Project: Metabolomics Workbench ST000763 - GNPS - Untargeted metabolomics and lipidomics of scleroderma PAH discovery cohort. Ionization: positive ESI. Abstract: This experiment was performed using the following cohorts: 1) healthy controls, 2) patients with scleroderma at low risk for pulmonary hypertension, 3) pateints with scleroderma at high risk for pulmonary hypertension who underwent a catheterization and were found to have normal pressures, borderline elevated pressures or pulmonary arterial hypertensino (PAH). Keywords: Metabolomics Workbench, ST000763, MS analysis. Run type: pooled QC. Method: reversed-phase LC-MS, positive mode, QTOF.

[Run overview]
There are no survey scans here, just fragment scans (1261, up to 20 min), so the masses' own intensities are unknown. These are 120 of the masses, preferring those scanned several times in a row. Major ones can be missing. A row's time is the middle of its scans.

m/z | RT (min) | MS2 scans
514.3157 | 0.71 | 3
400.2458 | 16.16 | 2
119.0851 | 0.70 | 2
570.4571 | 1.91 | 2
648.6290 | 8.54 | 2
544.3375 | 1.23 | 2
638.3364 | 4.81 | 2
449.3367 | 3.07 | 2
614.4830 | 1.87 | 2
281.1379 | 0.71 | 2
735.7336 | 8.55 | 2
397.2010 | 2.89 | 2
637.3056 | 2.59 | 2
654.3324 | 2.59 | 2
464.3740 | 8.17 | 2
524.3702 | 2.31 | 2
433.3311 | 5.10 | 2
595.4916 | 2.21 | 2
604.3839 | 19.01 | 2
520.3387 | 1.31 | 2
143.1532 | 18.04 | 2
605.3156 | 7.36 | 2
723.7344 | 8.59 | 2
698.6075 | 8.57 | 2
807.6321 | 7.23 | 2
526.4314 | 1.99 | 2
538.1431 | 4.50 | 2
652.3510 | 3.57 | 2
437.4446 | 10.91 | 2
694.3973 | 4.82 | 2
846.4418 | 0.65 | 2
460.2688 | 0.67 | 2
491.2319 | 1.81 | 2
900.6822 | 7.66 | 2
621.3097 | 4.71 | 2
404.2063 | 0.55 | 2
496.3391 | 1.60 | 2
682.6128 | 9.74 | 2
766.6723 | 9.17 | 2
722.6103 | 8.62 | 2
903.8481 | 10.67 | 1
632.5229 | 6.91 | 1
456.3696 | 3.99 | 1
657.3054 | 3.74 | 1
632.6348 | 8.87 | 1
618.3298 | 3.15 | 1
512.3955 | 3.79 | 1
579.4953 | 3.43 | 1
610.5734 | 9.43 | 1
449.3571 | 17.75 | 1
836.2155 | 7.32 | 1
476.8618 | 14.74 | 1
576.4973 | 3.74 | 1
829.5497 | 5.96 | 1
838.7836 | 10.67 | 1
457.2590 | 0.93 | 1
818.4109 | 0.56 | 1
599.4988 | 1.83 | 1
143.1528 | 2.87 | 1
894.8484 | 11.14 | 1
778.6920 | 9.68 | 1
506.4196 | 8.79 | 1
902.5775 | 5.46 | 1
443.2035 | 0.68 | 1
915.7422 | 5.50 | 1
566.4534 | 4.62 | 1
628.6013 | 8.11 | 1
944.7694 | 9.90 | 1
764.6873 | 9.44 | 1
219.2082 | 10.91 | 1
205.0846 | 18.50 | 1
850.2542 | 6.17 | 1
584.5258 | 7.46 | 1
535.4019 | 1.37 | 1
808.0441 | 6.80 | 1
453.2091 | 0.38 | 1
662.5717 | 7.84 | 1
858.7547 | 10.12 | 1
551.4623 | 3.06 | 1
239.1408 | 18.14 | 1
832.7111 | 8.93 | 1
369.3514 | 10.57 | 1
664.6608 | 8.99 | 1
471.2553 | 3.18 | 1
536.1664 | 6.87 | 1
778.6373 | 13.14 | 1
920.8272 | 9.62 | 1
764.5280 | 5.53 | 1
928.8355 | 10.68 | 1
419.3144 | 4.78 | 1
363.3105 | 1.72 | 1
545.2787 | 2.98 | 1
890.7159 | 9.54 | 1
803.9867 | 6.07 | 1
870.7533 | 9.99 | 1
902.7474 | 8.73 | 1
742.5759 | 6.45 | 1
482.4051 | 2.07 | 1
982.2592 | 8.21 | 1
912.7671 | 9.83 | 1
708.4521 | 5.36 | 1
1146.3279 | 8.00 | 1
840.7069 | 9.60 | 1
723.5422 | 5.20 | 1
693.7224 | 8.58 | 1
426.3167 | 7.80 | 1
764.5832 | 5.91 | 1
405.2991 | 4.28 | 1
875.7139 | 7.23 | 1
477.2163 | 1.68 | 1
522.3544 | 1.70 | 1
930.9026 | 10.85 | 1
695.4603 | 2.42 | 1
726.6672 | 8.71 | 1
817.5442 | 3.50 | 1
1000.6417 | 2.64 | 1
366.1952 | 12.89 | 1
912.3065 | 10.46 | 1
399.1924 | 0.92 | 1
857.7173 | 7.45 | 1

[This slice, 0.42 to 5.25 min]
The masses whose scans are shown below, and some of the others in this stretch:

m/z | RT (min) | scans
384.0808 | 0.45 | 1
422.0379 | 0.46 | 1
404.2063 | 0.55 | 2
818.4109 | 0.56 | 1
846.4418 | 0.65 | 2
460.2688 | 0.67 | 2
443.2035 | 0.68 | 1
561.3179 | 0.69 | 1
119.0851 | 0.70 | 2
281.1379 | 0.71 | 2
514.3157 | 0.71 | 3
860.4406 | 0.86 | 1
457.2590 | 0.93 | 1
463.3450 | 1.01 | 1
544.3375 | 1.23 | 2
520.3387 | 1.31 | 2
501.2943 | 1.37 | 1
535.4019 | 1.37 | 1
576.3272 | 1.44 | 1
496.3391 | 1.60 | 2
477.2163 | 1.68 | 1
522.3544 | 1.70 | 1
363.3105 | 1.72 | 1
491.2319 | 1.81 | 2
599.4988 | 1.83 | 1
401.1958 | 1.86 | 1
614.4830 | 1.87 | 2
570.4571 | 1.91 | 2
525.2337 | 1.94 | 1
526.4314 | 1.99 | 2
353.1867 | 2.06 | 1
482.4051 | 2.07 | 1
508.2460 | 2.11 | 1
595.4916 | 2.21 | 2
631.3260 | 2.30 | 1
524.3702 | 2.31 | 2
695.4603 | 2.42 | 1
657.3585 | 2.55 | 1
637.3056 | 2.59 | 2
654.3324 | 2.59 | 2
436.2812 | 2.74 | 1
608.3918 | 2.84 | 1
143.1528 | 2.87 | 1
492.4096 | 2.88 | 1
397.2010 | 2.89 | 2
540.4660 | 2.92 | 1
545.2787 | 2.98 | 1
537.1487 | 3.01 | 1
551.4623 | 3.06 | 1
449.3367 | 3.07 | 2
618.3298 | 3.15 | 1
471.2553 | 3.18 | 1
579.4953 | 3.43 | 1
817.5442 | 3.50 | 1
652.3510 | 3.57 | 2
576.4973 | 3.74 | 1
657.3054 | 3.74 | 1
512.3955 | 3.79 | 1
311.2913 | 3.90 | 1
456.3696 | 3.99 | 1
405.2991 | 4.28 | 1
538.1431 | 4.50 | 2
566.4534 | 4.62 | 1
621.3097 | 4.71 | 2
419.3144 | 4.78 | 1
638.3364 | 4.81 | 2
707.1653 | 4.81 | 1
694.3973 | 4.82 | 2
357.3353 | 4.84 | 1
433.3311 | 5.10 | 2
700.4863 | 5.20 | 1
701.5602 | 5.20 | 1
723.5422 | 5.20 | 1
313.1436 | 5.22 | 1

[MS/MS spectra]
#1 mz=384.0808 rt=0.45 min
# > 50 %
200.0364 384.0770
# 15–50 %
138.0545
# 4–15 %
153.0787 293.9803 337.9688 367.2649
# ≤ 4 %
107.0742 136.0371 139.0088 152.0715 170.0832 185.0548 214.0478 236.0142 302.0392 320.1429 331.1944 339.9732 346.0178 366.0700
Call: Fragments: 200.0364 C8H7FNO4+, 138.0545 C7H8NO2+. C16H15F2N3O4S, [M+H]+: Pantoprazole or an isomer (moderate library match). COc1ccnc(CS(=O)c2nc3ccc(OC(F)F)cc3[nH]2)c1OC

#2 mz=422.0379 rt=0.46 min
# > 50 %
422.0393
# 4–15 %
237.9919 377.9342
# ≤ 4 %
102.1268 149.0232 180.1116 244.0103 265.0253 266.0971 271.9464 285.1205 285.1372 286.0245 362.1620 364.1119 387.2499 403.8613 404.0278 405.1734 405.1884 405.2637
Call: Appears at about the same time as scan 1, and together they fit one molecule, C16H15F2N3O4S, as [M+H]+ there and [M+K]+ here. So this ion is probably C16H15F2KN3O4S+.

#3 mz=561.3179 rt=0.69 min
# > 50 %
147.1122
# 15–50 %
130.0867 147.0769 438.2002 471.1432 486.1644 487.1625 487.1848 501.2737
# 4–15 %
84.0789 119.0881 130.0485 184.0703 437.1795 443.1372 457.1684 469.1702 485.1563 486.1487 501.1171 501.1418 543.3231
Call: Small ions: 147.1122 C6H15N2O2+, 130.0867 C6H12NO2+.

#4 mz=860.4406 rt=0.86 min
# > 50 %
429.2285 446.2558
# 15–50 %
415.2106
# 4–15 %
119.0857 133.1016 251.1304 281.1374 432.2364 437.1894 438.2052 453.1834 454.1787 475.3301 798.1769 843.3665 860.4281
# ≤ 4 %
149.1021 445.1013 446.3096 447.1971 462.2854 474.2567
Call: Small ions: 133.1016 C10H13+, 119.0857 C9H11+.

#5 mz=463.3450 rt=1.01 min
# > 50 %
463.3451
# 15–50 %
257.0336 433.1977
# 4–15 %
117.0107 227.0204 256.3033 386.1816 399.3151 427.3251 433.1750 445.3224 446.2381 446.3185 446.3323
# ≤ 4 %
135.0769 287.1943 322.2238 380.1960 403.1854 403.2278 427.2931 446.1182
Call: Precursor loses NH3 to 446.3185, 2 H2O to 427.3251.

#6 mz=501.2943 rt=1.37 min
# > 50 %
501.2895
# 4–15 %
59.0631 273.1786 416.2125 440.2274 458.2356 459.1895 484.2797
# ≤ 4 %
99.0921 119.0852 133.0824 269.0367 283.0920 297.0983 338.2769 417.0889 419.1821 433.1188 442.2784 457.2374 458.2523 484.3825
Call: Small ions: 119.0852 C9H11+, 99.0921 C5H11N2+.

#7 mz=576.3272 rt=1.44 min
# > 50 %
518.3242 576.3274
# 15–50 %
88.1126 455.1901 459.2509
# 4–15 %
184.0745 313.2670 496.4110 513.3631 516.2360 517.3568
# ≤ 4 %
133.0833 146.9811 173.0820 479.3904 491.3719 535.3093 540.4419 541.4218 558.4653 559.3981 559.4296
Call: Small ions: 88.1126 C5H14N+. Candidate ion formulas, none certain: C26H52NNaO9P+, score 0.39.

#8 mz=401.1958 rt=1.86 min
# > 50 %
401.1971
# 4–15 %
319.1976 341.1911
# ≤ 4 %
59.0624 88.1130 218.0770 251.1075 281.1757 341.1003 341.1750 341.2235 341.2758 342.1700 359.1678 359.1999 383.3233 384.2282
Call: Precursor loses C2H4O2 to 341.1750. Small ions: 88.1130 C5H14N+.

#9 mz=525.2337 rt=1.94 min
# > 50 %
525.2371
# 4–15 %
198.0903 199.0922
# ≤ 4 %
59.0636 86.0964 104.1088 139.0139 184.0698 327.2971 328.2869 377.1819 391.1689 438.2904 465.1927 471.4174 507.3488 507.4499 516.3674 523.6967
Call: Small ions: 139.0139 C5H3N2O3+, 86.0964 C5H12N+.

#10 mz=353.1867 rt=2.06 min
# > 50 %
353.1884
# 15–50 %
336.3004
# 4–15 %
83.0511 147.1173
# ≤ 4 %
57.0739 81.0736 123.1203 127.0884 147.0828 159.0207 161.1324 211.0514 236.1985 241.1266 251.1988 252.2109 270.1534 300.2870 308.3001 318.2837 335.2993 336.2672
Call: Best ion formula, uncertain: C21H25N2O3+. A better scan would help confirm this.

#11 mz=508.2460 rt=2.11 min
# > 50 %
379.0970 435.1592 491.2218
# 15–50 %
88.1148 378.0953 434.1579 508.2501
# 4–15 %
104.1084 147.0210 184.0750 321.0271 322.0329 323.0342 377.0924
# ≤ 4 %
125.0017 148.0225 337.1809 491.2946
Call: Precursor loses NH3 to 491.2218. Candidate ion formulas, none certain: C25H38N3O6S+, score 0.25.

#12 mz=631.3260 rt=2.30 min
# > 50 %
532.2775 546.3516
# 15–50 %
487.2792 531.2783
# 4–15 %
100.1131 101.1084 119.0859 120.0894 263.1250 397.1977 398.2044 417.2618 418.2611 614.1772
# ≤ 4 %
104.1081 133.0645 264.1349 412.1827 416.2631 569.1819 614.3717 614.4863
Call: Small ions: 119.0859 C9H11+, 101.1084 C5H13N2+, 100.1131 C6H14N+.

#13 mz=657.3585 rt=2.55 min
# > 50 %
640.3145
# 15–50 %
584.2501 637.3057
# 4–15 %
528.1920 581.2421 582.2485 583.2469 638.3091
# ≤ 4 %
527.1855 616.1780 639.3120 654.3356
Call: No confident match or formula.

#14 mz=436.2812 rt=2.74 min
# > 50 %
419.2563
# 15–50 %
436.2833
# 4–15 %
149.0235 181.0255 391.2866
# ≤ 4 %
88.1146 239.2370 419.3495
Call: Precursor loses NH3 to 419.2563. Candidate ion formulas, none certain: C21H43NO6P+, score 0.60; C23H38N3O5+, score 0.31. Assuming C21H43NO6P+: fragments: 419.2563 C21H40O6P+, 181.0255 C5H10O5P+, 149.0235 C8H5O3+.

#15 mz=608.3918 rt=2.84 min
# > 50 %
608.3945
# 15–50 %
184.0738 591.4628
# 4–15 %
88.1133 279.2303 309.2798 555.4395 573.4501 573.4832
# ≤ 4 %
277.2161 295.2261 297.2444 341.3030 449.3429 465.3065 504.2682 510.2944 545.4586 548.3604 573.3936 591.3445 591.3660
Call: Assigned product ions: 591.3660 C30H56O9P+, 309.2798 C20H37O2+, 297.2444 C18H33O3+, 184.0738 C5H15NO4P+. A weak lead: PC 22:1;O, C30H59NO9P, [M]+.

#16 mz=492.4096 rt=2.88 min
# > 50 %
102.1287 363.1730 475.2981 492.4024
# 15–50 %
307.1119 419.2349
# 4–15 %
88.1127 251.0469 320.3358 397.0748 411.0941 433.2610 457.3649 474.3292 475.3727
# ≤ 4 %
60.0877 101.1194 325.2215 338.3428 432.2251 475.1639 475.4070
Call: Small ions: 102.1287 C6H16N+, 88.1127 C5H14N+.

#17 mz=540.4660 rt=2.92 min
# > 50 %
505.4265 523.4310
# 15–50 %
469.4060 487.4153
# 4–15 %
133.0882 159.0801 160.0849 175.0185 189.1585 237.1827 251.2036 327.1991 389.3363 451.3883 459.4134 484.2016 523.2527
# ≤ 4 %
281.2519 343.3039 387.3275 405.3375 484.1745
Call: Fragments: 505.4265 C32H57O4+, 487.4153 C32H55O3+, 469.4060 C32H53O2+, 159.0801 C11H11O+. Best ion formula, uncertain: C32H62NO5+. (p = 0.73)

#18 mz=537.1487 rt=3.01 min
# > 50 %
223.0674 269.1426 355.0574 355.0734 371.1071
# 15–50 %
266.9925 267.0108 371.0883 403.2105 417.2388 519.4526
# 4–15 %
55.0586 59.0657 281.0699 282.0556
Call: Likely siloxane background ion. A better scan would help confirm this. (p = 0.93)

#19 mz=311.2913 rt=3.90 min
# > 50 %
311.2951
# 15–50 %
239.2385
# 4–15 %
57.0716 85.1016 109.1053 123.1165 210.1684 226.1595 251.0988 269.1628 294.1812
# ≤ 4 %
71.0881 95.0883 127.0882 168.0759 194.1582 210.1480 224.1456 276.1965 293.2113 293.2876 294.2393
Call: Small ions: 85.1016 C6H13+.

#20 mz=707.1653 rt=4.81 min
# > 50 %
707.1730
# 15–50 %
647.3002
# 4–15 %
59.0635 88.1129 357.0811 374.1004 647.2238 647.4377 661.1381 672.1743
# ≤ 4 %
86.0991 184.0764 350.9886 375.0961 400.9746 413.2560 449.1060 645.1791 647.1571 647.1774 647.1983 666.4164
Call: Small ions: 88.1129 C5H14N+.

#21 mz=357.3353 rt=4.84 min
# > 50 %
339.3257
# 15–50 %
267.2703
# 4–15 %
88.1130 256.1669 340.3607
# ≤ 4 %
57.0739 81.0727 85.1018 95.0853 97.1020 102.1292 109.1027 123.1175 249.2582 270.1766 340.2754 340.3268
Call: Likely formula C22H44O3 ([M+H]+, ion C22H45O3+). (p = 0.98). Likely class: Fatty Acyls.
Ranked candidates for C22H44O3 [M+H]+: 3-hydroxybutyl octadecanoate, CCCCCCCCCCCCCCCCCC(=O)OCCC(C)O: 18%; 2-hydroxybutyl octadecanoate, CCCCCCCCCCCCCCCCCC(=O)OCC(O)CC: 4%; something else: 78%

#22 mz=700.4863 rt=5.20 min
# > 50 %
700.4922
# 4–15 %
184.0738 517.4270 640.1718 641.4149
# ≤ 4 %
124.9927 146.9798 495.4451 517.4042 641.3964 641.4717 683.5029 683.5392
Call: Precursor loses C3H9N to 641.4149. Fragment formulas: 641.4149 C33H63NaO8P+, 517.4270 C33H57O4+. A weak lead: PC 28:0, C36H72NO8P, [M+Na]+. (p = 0.61)

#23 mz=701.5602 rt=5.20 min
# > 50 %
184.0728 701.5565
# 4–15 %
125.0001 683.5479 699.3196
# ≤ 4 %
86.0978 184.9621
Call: Fragments: 683.5479 C39H76N2O5P+, 184.0728 C5H15NO4P+, 125.0001 C2H6O4P+. Lipid: SM 34:2;O2 (C39H77N2O6P, [M+H]+).

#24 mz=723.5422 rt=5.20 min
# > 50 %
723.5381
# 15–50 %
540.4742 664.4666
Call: Comes out with scan 23, and the two masses fit one molecule, C39H77N2O6P, as [M+H]+ there and [M+Na]+ here. Fragment formulas: 664.4666 C36H68NNaO6P+, 540.4742 C34H63NNaO2+. A weak lead: SM 34:2;O2, C39H77N2O6P, [M+Na]+. (p = 0.55)

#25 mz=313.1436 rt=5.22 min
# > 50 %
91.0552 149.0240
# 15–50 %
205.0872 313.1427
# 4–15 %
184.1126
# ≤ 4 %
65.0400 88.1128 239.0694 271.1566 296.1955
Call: [M+H]+ of C19H20O4; probably Benzyl butyl phthalate, CCCCOC(=O)c1ccccc1C(=O)OCc1ccccc1 or a near isomer. (p = 0.81). Likely class: Benzene and substituted derivatives.
Ranked candidates for C19H20O4 [M+H]+: Benzyl butyl phthalate, CCCCOC(=O)c1ccccc1C(=O)OCc1ccccc1: 45%; something else: 55%

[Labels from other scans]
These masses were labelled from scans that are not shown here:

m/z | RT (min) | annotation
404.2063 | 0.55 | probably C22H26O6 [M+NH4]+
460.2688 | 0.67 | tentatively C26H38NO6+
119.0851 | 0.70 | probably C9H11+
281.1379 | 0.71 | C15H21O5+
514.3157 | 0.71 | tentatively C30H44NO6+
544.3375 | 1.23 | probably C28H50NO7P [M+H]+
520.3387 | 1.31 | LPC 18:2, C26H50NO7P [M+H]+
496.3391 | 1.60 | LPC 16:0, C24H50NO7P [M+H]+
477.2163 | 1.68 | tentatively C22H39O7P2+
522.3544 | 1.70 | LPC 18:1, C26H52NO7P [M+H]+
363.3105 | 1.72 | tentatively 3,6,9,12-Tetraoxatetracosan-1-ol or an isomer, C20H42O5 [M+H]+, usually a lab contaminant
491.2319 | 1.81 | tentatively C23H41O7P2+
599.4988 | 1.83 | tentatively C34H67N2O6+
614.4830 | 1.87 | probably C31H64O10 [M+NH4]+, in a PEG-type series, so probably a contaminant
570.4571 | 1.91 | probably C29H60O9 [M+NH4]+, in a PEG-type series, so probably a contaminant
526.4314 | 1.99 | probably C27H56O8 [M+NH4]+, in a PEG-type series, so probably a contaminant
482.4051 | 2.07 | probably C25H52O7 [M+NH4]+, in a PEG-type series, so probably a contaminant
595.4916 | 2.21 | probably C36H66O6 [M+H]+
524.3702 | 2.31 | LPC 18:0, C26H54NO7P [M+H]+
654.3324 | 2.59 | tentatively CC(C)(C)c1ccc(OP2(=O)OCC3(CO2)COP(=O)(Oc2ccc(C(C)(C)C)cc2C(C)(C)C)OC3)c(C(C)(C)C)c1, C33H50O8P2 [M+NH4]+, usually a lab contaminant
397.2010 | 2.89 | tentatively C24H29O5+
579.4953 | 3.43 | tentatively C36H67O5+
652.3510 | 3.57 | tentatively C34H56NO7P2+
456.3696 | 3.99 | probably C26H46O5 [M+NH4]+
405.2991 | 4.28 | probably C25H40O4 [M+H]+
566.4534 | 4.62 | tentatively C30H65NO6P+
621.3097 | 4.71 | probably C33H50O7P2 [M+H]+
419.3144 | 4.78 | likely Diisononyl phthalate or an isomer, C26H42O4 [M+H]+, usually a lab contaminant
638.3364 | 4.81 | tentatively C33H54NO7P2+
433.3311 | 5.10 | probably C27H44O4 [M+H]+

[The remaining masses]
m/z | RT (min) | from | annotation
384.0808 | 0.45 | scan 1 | tentatively Pantoprazole or an isomer, C16H15F2N3O4S [M+H]+
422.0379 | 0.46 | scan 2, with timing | probably [M+K]+ of the molecule that gives 384.0808 (tentatively Pantoprazole or an isomer)
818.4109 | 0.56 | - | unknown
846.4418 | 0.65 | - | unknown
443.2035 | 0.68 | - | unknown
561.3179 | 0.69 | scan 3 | unknown
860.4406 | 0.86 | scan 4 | unknown
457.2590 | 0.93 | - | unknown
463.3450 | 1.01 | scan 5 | unknown
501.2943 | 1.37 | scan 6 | unknown
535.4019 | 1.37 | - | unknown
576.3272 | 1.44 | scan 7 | unknown
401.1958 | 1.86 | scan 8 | unknown
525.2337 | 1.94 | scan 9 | unknown
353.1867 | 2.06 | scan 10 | tentatively C21H25N2O3+
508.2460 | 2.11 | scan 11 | unknown
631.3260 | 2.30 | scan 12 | unknown
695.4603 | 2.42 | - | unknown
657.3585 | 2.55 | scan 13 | unknown
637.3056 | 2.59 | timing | probably [M+H]+ of the molecule that gives 654.3324 (C33H50O8P2), usually a lab contaminant
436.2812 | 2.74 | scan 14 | unknown
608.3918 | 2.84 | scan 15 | tentatively PC 22:1;O, C30H59NO9P [M]+
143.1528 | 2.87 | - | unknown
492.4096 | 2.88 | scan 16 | unknown
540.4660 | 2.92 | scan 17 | tentatively C32H62NO5+
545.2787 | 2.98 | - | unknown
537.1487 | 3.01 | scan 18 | probably a siloxane background ion
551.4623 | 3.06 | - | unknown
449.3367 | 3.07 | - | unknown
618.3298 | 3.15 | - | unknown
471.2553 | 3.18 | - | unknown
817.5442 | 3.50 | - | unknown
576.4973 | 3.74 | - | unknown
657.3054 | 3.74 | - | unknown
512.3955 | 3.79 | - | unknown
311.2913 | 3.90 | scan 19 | unknown
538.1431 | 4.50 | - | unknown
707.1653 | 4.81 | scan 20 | unknown
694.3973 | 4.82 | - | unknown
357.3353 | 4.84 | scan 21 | probably C22H44O3 [M+H]+
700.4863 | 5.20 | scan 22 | tentatively PC 28:0, C36H72NO8P [M+Na]+
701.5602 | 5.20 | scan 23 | SM 34:2;O2, C39H77N2O6P [M+H]+
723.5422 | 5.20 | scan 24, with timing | probably [M+Na]+ of the molecule that gives 701.5602 (SM 34:2;O2)
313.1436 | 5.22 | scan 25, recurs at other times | likely Benzyl butyl phthalate or an isomer, C19H20O4 [M+H]+, usually a lab contaminant (perhaps background, or a peak's tail)

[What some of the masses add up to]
- At 0.45 min, 2 masses probably come from one molecule, tentatively Pantoprazole or an isomer (C16H15F2N3O4S): 384.0808 [M+H]+ and 422.0379 [M+K]+.
- At 2.59 min, 2 masses probably come from one molecule, tentatively CC(C)(C)c1ccc(OP2(=O)OCC3(CO2)COP(=O)(Oc2ccc(C(C)(C)C)cc2C(C)(C)C)OC3)c(C(C)(C)C)c1 (C33H50O8P2), usually a lab contaminant: 654.3324 [M+NH4]+ and 637.3056 [M+H]+.
- At 5.20 min, 2 masses probably come from one molecule, SM 34:2;O2 (C39H77N2O6P): 701.5602 [M+H]+ and 723.5422 [M+Na]+.